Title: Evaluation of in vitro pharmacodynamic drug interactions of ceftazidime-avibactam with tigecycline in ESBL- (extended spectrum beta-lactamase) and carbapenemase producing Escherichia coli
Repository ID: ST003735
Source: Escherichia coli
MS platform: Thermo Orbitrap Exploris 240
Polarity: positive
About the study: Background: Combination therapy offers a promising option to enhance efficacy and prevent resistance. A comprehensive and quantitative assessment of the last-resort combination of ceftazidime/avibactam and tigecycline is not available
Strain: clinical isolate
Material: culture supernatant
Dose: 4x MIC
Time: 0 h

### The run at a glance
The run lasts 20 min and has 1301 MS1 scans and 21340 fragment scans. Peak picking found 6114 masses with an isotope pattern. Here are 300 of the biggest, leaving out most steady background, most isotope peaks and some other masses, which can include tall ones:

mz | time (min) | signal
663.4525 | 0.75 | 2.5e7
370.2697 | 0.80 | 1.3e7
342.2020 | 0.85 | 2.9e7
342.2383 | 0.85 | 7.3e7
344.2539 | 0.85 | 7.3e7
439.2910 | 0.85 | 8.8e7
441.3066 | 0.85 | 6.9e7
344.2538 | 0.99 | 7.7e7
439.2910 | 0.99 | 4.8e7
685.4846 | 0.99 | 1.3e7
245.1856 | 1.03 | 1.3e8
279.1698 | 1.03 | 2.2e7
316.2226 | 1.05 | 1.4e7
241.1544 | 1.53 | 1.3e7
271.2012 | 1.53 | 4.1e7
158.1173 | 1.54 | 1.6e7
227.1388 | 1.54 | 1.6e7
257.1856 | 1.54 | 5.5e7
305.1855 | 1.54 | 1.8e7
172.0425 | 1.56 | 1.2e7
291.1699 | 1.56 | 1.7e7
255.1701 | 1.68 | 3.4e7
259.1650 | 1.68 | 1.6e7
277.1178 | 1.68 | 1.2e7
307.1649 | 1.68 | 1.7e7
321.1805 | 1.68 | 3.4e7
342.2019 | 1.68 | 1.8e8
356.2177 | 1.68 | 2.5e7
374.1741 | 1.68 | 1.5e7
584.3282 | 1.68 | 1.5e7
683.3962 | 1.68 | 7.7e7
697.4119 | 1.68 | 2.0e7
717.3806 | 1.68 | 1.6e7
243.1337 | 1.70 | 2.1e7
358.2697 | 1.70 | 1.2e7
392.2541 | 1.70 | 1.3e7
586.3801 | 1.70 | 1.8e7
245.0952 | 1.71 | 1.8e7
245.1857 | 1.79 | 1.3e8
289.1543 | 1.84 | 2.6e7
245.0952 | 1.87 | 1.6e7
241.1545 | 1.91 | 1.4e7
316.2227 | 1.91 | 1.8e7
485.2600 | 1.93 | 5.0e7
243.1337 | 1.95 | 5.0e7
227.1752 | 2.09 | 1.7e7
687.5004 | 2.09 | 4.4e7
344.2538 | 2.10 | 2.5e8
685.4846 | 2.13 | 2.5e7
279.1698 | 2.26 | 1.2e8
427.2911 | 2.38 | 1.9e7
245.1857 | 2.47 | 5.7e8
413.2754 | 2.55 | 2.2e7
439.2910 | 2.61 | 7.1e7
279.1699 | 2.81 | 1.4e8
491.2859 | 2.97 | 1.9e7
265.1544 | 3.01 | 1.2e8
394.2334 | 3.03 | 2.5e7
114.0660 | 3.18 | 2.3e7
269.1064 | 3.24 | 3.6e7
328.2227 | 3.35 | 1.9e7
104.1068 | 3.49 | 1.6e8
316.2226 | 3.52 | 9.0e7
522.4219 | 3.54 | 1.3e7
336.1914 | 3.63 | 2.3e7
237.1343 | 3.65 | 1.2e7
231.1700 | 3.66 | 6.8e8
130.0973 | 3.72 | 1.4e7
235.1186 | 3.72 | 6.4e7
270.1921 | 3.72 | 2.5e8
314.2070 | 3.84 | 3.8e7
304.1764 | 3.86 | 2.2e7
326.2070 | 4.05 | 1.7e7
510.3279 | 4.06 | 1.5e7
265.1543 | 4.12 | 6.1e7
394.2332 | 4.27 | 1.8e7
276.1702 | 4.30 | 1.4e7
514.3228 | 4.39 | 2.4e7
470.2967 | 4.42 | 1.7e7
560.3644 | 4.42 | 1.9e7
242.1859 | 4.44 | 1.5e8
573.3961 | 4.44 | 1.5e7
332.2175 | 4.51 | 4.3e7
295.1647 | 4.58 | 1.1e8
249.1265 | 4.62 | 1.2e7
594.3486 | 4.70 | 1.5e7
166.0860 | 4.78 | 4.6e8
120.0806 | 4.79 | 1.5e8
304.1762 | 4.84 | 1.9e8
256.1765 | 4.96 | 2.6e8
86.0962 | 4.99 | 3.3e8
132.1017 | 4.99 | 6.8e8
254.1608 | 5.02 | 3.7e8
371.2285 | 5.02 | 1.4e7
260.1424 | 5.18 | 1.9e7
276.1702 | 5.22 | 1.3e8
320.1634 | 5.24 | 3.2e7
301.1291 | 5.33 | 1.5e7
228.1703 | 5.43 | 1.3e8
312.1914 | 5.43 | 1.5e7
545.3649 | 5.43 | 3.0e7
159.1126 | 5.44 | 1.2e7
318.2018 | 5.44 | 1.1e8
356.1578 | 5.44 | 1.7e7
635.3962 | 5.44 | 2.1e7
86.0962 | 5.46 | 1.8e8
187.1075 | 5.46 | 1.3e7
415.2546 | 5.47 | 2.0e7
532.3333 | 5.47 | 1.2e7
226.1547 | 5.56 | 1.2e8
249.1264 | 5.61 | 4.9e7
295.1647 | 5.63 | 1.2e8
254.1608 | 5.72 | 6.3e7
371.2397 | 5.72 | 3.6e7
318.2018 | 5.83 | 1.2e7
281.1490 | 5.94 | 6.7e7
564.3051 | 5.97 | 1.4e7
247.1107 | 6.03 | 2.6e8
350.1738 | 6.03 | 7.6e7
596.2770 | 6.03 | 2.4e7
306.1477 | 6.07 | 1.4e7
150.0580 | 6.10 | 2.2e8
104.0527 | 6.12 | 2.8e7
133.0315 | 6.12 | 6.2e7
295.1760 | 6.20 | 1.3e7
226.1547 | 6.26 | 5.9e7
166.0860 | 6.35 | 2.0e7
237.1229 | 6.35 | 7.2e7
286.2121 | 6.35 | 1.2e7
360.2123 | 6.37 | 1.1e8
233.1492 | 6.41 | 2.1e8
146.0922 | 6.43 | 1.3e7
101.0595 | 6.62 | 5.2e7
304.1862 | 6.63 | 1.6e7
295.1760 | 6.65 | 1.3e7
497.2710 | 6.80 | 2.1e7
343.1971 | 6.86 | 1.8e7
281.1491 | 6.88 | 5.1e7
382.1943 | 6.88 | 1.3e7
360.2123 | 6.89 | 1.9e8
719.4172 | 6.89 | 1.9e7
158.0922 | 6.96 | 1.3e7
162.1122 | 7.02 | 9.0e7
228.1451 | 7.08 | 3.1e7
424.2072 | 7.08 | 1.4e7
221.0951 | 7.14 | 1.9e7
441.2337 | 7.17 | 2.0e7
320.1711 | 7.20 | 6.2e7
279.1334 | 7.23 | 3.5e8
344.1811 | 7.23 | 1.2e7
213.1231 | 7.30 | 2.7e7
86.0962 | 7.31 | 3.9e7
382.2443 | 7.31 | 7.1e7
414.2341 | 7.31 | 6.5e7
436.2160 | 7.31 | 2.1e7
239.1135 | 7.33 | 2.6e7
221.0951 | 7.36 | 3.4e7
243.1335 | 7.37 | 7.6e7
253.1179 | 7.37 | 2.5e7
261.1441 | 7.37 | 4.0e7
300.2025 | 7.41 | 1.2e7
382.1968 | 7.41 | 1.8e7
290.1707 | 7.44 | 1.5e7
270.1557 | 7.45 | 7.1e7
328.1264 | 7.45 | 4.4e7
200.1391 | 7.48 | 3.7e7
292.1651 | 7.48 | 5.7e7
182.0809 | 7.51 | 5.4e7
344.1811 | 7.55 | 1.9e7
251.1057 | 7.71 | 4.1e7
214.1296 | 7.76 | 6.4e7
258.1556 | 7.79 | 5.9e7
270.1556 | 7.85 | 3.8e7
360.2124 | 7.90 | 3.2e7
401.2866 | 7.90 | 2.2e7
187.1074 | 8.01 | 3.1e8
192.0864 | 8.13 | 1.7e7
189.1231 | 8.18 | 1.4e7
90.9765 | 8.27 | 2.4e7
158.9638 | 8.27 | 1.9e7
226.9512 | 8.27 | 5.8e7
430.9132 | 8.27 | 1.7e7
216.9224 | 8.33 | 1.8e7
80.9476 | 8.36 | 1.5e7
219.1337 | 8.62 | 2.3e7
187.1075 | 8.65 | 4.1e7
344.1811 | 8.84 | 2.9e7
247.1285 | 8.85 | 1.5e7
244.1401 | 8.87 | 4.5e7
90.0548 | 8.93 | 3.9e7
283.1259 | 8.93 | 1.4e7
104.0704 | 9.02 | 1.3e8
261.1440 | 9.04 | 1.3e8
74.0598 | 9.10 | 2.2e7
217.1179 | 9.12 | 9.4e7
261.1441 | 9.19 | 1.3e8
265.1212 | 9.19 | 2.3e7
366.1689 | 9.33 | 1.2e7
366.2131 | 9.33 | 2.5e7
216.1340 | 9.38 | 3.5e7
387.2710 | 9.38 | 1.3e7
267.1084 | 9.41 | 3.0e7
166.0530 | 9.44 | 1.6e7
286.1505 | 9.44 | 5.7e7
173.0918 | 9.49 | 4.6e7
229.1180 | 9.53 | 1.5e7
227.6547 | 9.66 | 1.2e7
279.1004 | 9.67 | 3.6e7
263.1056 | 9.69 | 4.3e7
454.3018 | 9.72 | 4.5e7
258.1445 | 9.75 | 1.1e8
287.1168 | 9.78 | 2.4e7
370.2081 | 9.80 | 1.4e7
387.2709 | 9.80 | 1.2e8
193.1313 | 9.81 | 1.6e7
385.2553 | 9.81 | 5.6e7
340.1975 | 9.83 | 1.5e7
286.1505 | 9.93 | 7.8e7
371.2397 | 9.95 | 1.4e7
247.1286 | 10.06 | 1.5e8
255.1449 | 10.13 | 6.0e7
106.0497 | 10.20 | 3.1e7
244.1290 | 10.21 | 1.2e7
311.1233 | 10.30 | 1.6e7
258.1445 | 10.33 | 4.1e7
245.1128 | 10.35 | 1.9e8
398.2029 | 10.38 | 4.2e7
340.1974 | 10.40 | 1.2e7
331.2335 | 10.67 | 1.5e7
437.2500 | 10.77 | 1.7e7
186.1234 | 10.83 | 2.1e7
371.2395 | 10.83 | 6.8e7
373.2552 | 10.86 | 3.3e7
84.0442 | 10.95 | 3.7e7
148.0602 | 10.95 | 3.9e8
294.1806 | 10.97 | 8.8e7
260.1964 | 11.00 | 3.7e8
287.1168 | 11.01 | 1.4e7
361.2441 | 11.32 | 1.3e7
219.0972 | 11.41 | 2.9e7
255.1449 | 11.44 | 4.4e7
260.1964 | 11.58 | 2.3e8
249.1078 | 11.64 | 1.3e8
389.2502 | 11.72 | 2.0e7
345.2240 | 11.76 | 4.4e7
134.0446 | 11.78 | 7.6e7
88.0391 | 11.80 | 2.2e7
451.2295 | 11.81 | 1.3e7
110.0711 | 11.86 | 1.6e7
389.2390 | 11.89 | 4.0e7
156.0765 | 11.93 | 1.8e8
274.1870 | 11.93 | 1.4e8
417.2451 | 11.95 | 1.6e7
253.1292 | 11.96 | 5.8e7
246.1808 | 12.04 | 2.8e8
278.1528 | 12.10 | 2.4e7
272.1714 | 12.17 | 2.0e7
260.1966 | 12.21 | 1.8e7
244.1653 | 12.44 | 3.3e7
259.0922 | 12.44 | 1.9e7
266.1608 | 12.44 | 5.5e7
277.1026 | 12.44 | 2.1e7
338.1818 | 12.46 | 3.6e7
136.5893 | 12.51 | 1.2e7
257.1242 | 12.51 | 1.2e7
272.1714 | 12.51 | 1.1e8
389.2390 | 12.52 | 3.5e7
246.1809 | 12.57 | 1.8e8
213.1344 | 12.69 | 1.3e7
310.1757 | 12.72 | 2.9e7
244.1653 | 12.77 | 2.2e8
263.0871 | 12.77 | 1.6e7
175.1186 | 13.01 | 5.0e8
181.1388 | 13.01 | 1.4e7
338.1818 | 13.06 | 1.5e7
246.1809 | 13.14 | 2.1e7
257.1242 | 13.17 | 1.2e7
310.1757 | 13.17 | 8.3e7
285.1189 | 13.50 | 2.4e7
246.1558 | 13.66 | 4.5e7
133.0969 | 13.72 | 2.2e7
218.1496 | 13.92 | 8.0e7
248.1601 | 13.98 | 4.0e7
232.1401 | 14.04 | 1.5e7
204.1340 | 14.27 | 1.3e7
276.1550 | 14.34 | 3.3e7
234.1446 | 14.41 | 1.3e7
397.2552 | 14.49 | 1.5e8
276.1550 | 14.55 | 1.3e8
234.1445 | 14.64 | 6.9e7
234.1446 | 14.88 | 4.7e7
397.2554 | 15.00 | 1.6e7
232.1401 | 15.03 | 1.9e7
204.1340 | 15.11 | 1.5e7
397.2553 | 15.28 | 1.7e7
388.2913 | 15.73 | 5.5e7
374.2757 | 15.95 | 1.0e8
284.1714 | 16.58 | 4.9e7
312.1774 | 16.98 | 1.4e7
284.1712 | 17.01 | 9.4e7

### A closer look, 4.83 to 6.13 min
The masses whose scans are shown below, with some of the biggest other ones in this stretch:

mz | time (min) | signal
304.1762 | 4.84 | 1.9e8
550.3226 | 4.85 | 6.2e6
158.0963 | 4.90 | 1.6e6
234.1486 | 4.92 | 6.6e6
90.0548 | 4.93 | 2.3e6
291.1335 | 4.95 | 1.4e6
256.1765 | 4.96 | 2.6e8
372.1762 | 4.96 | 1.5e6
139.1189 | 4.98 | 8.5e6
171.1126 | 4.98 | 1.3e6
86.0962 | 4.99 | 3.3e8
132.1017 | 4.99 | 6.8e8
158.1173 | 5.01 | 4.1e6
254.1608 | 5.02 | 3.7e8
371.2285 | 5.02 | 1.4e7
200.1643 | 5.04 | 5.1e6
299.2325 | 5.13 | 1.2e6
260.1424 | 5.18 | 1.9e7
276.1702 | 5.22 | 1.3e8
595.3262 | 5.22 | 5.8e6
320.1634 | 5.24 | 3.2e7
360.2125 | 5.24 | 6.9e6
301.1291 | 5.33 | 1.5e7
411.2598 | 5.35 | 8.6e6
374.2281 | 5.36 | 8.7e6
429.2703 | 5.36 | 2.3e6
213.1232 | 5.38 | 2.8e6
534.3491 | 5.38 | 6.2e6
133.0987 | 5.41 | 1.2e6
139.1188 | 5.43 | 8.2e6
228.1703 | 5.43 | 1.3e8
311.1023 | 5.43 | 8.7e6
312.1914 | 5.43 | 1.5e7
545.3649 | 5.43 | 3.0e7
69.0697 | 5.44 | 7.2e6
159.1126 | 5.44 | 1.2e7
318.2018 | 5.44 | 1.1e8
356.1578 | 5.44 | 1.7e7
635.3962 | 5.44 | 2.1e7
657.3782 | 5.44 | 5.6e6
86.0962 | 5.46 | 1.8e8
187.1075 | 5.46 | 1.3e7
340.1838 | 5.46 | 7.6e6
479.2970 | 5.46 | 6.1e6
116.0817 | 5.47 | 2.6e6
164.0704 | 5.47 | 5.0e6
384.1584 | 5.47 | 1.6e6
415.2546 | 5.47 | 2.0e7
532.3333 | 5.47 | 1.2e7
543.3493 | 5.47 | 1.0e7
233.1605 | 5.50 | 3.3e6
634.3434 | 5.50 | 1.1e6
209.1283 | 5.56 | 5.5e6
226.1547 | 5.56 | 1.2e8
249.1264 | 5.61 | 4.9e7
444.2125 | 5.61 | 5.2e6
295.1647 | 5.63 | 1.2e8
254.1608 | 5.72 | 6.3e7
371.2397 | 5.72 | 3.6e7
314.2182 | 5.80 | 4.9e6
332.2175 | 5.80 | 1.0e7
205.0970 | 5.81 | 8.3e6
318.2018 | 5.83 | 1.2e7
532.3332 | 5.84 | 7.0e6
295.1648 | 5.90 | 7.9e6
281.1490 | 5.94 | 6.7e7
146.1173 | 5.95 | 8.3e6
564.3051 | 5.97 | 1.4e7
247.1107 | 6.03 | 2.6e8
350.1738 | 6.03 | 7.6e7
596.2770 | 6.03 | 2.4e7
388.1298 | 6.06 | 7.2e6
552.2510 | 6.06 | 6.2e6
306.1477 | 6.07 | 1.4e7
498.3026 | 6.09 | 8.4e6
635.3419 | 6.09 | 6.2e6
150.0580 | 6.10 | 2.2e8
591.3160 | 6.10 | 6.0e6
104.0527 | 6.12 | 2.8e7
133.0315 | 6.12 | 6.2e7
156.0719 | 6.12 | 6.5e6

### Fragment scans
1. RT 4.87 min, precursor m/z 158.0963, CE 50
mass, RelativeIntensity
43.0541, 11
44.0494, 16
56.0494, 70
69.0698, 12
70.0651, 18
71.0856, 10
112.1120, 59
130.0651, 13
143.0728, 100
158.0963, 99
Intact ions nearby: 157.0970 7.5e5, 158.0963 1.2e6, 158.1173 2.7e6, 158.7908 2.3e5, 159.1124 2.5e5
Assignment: Composition C11H12N+; not identified further. May be an in-source fragment. (p = 1.00)

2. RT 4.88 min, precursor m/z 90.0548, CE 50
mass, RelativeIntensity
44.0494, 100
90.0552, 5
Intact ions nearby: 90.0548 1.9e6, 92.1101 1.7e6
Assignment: Composition C3H8NO2+; not identified further. May be an in-source fragment. (p = 1.00)

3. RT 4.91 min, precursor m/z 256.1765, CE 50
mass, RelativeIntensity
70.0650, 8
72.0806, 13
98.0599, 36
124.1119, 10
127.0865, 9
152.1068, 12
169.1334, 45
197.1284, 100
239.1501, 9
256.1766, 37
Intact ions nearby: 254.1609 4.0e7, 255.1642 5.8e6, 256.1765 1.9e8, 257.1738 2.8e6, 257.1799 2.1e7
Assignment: Peaks explained: 197.1284 C10H17N2O2+, 169.1334 C9H17N2O+. Composition C11H22N5O2+; not identified further. (p = 0.99) Class: Carboxylic acids and derivatives.

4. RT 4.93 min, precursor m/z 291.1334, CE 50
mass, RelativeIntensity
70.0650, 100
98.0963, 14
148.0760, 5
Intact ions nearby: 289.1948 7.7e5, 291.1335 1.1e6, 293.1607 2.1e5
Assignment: Peaks explained: 148.0760 C9H10NO+, 98.0963 C6H12N+, 70.0650 C4H8N+. Likely formula C15H18N2O4 ([M+H]+, ion C15H19N2O4+). (p = 0.97) Class: Carboxylic acids and derivatives.

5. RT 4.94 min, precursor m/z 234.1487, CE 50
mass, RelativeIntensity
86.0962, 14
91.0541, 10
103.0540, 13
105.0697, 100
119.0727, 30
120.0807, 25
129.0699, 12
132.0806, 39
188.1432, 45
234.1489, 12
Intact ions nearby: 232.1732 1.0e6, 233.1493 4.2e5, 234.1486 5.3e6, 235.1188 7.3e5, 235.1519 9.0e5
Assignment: Composition C14H20NO2+; not identified further. (p = 1.00)

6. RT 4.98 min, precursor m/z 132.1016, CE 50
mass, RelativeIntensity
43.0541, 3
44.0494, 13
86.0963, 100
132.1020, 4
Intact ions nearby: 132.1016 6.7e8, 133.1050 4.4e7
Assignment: Composition C6H14NO2+; not identified further. (p = 1.00) Class: Carboxylic acids and derivatives. May be an in-source fragment.

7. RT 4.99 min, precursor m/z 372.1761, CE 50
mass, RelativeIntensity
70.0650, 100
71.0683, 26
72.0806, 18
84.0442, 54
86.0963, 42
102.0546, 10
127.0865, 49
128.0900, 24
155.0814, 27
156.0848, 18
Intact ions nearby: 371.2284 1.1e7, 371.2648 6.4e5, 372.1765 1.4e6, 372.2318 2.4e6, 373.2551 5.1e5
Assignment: Composition C16H26N3O7+; not identified further. (p = 0.95)

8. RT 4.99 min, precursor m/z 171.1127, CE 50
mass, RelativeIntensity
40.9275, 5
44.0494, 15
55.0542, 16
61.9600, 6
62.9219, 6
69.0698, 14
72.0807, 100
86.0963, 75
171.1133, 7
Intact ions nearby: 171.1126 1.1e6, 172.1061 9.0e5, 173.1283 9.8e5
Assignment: Assigned ions: 86.0963 C5H12N+, 72.0807 C4H10N+, 69.0698 C5H9+, 55.0542 C4H7+, 44.0494 C2H6N+. Composition C8H15N2O2+; not identified further. (p = 1.00)

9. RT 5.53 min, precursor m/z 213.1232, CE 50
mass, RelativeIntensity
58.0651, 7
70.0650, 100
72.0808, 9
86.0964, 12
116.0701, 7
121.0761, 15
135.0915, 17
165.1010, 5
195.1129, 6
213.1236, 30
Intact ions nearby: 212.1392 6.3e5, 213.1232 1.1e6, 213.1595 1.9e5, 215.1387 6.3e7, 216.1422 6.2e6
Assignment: Composition C10H17N2O3+; not identified further. (p = 1.00) Class: Carboxylic acids and derivatives. May be an in-source fragment.

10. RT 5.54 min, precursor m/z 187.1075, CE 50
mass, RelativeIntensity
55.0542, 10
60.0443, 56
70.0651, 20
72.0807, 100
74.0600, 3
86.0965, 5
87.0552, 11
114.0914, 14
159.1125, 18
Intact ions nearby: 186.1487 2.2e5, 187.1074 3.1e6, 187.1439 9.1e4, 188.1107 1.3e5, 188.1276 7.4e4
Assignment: Composition C8H15N2O3+; not identified further. (p = 1.00) Class: Carboxylic acids and derivatives. May be an in-source fragment.

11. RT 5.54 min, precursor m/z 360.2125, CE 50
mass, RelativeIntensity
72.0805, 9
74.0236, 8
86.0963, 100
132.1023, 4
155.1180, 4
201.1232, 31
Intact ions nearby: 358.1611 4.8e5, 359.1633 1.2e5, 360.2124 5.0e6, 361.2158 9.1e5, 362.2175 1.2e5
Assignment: Likely formula C16H29N3O6 ([M+H]+, ion C16H30N3O6+). (p = 0.99)

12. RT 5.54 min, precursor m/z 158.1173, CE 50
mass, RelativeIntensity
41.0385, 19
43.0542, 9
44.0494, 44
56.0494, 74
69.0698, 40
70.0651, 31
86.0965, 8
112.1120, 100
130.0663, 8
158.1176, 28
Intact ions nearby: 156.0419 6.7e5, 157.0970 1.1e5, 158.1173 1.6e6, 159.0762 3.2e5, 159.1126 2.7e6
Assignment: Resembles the [M+H]+ spectrum of Azepane-2-carboxylic acid (O=C(O)C1CCCCCN1, m/z 144.1019); the precursor differs by +CH2. So [M+H]+ of C8H15NO2. Most simply one more CH2 (methylated form or homolog), position undetermined. The formula is firmer than the structure.

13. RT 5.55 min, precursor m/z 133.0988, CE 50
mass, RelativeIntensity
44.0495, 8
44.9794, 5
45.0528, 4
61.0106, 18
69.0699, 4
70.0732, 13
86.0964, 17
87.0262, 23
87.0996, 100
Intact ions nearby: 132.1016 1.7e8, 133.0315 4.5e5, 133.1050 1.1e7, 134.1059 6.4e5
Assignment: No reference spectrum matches. No formula scored well. By mass alone: 86.0964 C5H12N+, 44.0495 C2H6N+. Commonly read as 86.0964 (leucine or isoleucine immonium), though other structures fit. The spectrum may be mixed.

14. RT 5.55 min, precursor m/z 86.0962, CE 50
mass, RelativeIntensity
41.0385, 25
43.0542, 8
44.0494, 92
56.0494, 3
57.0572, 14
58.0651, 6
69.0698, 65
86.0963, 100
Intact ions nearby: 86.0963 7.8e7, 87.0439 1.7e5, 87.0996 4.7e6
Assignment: Composition C5H12N+; not identified further. (p = 1.00)

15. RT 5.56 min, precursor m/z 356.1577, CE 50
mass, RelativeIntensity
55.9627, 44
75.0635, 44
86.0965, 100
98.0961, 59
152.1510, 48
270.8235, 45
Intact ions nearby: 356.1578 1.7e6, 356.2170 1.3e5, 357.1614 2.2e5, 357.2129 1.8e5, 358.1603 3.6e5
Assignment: Composition C14H27KN3O5+; not identified further. Another ion of the same compound would help confirm this. Much of the strong signal is not assigned to this ion.

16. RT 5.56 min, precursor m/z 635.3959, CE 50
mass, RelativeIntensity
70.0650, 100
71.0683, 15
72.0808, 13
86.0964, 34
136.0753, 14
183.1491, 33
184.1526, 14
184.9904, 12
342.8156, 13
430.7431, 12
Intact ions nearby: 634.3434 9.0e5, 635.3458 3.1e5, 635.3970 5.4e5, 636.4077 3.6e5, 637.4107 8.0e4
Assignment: Comes out with scan 15, and the two masses fit one molecule, C14H27N3O5, as [M+K]+ there and [2M+H]+ here. The ion is then C28H55N6O10+.

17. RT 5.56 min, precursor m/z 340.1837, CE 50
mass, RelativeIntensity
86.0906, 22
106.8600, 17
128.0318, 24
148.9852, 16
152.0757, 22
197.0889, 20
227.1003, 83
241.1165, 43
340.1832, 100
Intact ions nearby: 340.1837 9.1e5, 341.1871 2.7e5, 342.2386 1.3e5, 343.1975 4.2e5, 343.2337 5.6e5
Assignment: Appears at about the same time as scan 15, and the two masses fit one molecule, C14H27N3O5, as [M+K]+ there and [M+Na]+ here. The ion is then C14H27N3NaO5+.

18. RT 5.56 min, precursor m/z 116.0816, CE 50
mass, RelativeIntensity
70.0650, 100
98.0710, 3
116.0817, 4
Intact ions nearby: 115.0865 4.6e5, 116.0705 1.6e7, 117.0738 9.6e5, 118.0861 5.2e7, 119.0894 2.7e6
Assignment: Likely formula C4H9N3O ([M+H]+, ion C4H10N3O+). The spectrum may be mixed.

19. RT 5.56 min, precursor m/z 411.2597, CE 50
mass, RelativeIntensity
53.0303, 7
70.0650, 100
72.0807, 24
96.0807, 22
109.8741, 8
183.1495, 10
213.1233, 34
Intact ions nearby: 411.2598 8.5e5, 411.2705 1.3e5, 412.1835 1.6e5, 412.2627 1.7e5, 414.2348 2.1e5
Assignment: Assigned product ions: 213.1233 C10H17N2O3+, 70.0650 C4H8N+. Likely formula C20H34N4O5 ([M+H]+, ion C20H35N4O5+). (p = 0.90). Class: Polypeptides.
Candidates for C20H34N4O5 [M+H]+, with the chance of each: CC(C)C(N)C(=O)NC(C(=O)N1CCCC1C(=O)N1CCCC1C(=O)O)C(C)C, p=0.48; Pro-Val-Val-Pro, CC(C)C(NC(=O)C1CCCN1)C(=O)NC(C(=O)N1CCCC1C(=O)O)C(C)C, p=0.04; something else, p=0.48

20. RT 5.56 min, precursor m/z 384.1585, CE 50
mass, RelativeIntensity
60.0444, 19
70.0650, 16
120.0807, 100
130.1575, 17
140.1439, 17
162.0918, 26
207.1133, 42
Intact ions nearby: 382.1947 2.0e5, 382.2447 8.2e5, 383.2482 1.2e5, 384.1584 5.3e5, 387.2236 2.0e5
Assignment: [M+H]+ of C17H25N3O5S; a weak lead is Ser-Phe-Met, CSCCC(NC(=O)C(Cc1ccccc1)NC(=O)C(N)CO)C(=O)O or something close to it. (p = 0.65) Class: Polypeptides. A better scan would help confirm this.

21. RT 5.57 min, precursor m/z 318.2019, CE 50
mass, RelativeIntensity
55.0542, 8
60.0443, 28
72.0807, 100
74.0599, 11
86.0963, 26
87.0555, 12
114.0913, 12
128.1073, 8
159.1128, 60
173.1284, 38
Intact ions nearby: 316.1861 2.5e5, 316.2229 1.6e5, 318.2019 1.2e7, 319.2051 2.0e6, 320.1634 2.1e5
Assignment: Appears at about the same time as scan 16, and together they fit one molecule, C14H27N3O5, as [2M+H]+ there and [M+H]+ here. The ion is then C14H28N3O5+.
Candidates for C14H27N3O5 [M+H]+, with the chance of each: Ser-Val-Leu, CC(C)CC(NC(=O)C(NC(=O)C(N)CO)C(C)C)C(=O)O, p=0.12; Ser-Leu-Val, CC(C)CC(NC(=O)C(N)CO)C(=O)NC(C(=O)O)C(C)C, p=0.06; Ser-Val-Ile, CCC(C)C(NC(=O)C(NC(=O)C(N)CO)C(C)C)C(=O)O, p=0.04; something else, p=0.78

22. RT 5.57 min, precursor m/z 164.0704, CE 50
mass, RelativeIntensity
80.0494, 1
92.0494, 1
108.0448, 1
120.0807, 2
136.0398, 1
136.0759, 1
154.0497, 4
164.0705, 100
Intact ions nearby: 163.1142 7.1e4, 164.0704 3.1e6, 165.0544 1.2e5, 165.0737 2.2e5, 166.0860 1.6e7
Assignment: Fragment formulas: 136.0759 C8H10NO+, 120.0807 C8H10N+. Composition C9H10NO2+; not identified further. (p = 1.00). Class: Pyridines and derivatives.
Candidates for C9H9NO2 [M+H]+, with the chance of each: 2-cyclopropylpyridine-4-carboxylic acid, O=C(O)c1ccnc(C2CC2)c1, p=0.19; something else, p=0.81

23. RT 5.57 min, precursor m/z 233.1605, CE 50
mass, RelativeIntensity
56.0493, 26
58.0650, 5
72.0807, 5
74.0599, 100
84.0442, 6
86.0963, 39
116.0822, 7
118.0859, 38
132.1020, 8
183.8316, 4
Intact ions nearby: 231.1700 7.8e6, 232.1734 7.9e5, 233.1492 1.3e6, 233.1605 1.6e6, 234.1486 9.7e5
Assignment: Composition C9H21N4O3+; not identified further. (p = 0.93)

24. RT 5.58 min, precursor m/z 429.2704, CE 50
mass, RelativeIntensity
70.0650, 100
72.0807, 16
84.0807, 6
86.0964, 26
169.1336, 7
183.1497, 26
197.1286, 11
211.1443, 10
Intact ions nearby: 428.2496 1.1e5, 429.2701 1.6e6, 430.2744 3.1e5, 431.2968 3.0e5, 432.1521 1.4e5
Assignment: Likely formula C20H36N4O6 ([M+H]+, ion C20H37N4O6+). (p = 0.99). Class: Polypeptides.
Candidates for C20H36N4O6 [M+H]+, with the chance of each: CCC(C)C(NC(=O)C1CCCN1C(=O)C(N)C(C)C)C(=O)NC(C(=O)O)C(C)O (in silico), p=0.08; CC(C)CC(NC(=O)C1CCCN1C(=O)C(N)C(C)C)C(=O)NC(C(=O)O)C(C)O (in silico), p=0.04; something else, p=0.88

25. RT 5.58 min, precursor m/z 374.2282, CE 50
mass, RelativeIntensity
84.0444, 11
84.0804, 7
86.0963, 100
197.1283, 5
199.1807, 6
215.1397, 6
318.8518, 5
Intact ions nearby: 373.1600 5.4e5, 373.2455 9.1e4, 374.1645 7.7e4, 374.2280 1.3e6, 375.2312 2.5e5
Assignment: Likely formula C17H31N3O6 ([M+H]+, ion C17H32N3O6+). (p = 0.89)

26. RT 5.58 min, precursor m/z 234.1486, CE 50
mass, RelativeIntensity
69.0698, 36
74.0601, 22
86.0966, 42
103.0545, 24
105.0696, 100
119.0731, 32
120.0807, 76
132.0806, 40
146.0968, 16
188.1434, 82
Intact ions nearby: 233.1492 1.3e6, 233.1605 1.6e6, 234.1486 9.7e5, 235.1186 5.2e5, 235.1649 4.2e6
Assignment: Fragments: 188.1434 C13H18N+, 120.0807 C8H10N+, 105.0696 C8H9+, 86.0966 C5H12N+. Composition C14H20NO2+; not identified further. (p = 1.00)

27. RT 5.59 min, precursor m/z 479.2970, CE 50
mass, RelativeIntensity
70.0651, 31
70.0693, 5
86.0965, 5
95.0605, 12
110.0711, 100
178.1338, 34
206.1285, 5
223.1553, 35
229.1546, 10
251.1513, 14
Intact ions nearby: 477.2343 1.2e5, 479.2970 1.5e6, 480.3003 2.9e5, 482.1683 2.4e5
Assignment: Composition C23H39N6O5+; not identified further. (p = 1.00) Class: Polypeptides.

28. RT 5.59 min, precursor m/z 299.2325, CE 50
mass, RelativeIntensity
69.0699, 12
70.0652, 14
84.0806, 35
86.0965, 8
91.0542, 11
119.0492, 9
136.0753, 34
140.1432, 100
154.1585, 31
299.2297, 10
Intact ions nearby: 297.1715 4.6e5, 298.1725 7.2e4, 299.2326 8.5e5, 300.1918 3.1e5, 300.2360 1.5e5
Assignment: Likely formula C16H30N2O3 ([M+H]+, ion C16H31N2O3+). (p = 0.92). Class: Carboxylic acids and derivatives.
Candidates for C16H30N2O3 [M+H]+, with the chance of each: CC(C)CC(NC(=O)C(C(C)C)N1CCCCC1)C(=O)O, p=0.07; CCC(C)C(NC(=O)C(C(C)C)N1CCCCC1)C(=O)O (in silico), p=0.07; something else, p=0.86

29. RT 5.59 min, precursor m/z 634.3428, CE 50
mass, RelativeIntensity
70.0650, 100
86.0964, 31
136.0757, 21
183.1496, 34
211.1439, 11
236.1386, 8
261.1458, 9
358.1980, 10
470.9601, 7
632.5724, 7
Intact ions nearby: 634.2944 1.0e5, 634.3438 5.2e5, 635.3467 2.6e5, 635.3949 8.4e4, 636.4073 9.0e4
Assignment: Likely formula C31H47N5O9 ([M+H]+, ion C31H48N5O9+). (p = 0.99) Class: Polypeptides.

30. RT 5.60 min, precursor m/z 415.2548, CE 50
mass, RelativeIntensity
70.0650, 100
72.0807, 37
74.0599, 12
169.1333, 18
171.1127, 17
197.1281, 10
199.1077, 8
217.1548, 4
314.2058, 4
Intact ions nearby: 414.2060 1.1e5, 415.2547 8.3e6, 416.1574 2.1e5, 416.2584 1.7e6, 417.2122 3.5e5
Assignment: Assigned product ions: 72.0807 C4H10N+, 70.0650 C4H8N+. Likely formula C19H34N4O6 ([M+H]+, ion C19H35N4O6+). (p = 1.00). Class: Polypeptides.
Candidates for C19H34N4O6 [M+H]+, with the chance of each: CC(C)C(NC(=O)C(NC(=O)C1CCCN1C(=O)C(N)C(C)O)C(C)C)C(=O)O (in silico), p=0.21; something else, p=0.79

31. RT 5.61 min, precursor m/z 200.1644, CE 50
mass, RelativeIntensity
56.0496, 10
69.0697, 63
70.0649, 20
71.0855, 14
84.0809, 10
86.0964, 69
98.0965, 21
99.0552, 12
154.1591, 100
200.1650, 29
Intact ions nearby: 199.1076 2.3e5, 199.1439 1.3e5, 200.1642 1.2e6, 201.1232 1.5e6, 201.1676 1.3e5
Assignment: Peaks explained: 154.1591 C10H20N+, 86.0964 C5H12N+. Likely formula C11H21NO2 ([M+H]+, ion C11H22NO2+). (p = 0.73)

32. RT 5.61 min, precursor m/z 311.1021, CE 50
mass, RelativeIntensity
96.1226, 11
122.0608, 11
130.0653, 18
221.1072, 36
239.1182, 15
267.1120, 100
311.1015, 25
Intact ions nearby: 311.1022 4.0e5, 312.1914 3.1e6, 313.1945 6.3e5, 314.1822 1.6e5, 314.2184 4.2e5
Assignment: Peaks explained: 267.1120 C16H15N2O2+, 221.1072 C15H13N2+. Composition C17H15N2O4+; not identified further. (p = 0.99)

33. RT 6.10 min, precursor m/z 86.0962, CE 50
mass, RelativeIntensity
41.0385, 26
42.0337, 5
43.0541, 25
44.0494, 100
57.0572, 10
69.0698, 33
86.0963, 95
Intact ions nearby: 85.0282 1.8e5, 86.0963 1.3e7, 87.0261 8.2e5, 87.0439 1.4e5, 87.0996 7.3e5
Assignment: Composition C5H12N+; not identified further. (p = 1.00)

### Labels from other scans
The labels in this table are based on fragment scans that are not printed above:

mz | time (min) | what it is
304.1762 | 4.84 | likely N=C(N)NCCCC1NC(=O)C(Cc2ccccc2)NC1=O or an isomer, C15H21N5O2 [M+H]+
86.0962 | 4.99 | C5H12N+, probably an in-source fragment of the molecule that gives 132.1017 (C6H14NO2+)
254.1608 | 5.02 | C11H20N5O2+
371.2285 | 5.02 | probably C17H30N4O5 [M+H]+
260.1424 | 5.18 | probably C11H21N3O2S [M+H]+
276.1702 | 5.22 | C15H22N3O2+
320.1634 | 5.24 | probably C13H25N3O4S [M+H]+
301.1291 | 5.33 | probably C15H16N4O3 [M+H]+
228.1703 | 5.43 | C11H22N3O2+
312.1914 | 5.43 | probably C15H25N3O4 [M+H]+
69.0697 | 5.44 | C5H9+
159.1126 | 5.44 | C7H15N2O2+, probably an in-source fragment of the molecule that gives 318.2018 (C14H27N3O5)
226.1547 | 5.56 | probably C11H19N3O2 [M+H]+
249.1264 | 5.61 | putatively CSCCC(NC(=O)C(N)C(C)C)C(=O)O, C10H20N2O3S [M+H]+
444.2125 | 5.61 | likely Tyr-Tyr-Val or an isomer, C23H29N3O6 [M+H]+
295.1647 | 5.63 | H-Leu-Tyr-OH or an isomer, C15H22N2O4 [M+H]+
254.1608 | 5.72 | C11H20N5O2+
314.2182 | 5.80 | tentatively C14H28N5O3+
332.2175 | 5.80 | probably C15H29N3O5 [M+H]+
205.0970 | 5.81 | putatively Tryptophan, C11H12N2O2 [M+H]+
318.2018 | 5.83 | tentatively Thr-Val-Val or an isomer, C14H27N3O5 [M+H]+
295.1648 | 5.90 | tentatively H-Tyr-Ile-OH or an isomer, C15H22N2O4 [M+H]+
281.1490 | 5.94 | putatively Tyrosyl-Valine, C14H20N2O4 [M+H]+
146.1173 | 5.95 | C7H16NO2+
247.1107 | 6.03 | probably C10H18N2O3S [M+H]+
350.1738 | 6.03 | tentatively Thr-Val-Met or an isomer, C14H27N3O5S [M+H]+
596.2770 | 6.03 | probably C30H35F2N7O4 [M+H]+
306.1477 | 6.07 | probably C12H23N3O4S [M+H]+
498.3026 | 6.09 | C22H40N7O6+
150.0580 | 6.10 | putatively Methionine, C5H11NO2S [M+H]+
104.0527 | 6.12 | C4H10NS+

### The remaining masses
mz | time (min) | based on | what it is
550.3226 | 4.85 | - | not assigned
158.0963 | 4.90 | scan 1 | C11H12N+
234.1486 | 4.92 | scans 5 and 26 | C14H20NO2+
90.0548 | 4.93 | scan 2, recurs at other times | C3H8NO2+ (perhaps background, or a peak's tail)
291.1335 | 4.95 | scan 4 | probably C15H18N2O4 [M+H]+
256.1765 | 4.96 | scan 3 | C11H22N5O2+
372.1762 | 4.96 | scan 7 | C16H26N3O7+
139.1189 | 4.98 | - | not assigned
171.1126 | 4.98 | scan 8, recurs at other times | C8H15N2O2+ (perhaps background, or a peak's tail)
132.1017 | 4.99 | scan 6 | C6H14NO2+
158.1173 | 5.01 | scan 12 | probably C8H15NO2 [M+H]+
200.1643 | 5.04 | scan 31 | probably C11H21NO2 [M+H]+
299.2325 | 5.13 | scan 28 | probably C16H30N2O3 [M+H]+
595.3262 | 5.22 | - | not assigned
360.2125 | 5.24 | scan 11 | probably C16H29N3O6 [M+H]+
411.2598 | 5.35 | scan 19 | probably C20H34N4O5 [M+H]+
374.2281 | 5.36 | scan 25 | probably C17H31N3O6 [M+H]+
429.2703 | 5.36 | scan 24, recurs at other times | probably C20H36N4O6 [M+H]+ (perhaps background, or a peak's tail)
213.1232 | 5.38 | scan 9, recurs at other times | C10H17N2O3+ (perhaps background, or a peak's tail)
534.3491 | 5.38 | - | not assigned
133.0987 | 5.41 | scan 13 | not assigned
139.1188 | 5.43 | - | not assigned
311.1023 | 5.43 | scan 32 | C17H15N2O4+
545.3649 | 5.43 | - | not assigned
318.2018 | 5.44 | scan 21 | probably C14H27N3O5 [M+H]+
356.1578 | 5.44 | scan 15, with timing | probably [M+K]+ of the molecule that gives 318.2018 (C14H27N3O5)
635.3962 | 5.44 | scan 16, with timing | probably [2M+H]+ of the molecule that gives 318.2018 (C14H27N3O5)
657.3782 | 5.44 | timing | probably [2M+Na]+ of the molecule that gives 318.2018 (C14H27N3O5)
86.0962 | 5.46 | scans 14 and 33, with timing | C5H12N+, probably an in-source fragment of the molecule that gives 318.2018 (C14H27N3O5)
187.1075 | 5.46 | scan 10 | C8H15N2O3+
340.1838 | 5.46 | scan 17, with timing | probably [M+Na]+ of the molecule that gives 318.2018 (C14H27N3O5)
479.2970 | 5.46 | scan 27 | C23H39N6O5+
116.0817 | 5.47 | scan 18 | probably C4H9N3O [M+H]+ (the spectrum may be mixed)
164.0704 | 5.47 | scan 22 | C9H10NO2+
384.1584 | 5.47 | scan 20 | tentatively Ser-Phe-Met or an isomer, C17H25N3O5S [M+H]+
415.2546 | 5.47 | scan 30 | probably C19H34N4O6 [M+H]+
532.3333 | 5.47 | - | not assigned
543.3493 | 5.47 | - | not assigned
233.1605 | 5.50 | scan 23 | C9H21N4O3+
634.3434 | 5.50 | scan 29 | probably C31H47N5O9 [M+H]+
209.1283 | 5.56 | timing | probably [M+H-NH3]+ of the molecule that gives 226.1547 (C11H19N3O2)
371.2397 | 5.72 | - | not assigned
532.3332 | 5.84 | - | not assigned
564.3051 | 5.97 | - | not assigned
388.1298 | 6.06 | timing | probably [M+K]+ of the molecule that gives 350.1738 (tentatively Thr-Val-Met or an isomer)
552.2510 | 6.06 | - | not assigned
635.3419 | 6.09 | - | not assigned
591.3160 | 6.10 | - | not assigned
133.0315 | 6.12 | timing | probably [M+H-NH3]+ of the molecule that gives 150.0580 (putatively Methionine)
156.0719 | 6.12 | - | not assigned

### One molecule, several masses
- At 5.44 min, 7 masses probably come from one molecule, C14H27N3O5: 318.2018 [M+H]+, 340.1838 [M+Na]+, 356.1578 [M+K]+, 635.3962 [2M+H]+, 657.3782 [2M+Na]+, 86.0962 fragment and 159.1126 fragment.
- At 5.56 min, 2 masses probably come from one molecule, C11H19N3O2: 226.1547 [M+H]+ and 209.1283 [M+H-NH3]+.
- At 6.03 min, 2 masses probably come from one molecule, tentatively Thr-Val-Met or an isomer (C14H27N3O5S): 350.1738 [M+H]+ and 388.1298 [M+K]+.
- At 6.10 min, 2 masses probably come from one molecule, putatively Methionine (C5H11NO2S): 150.0580 [M+H]+ and 133.0315 [M+H-NH3]+.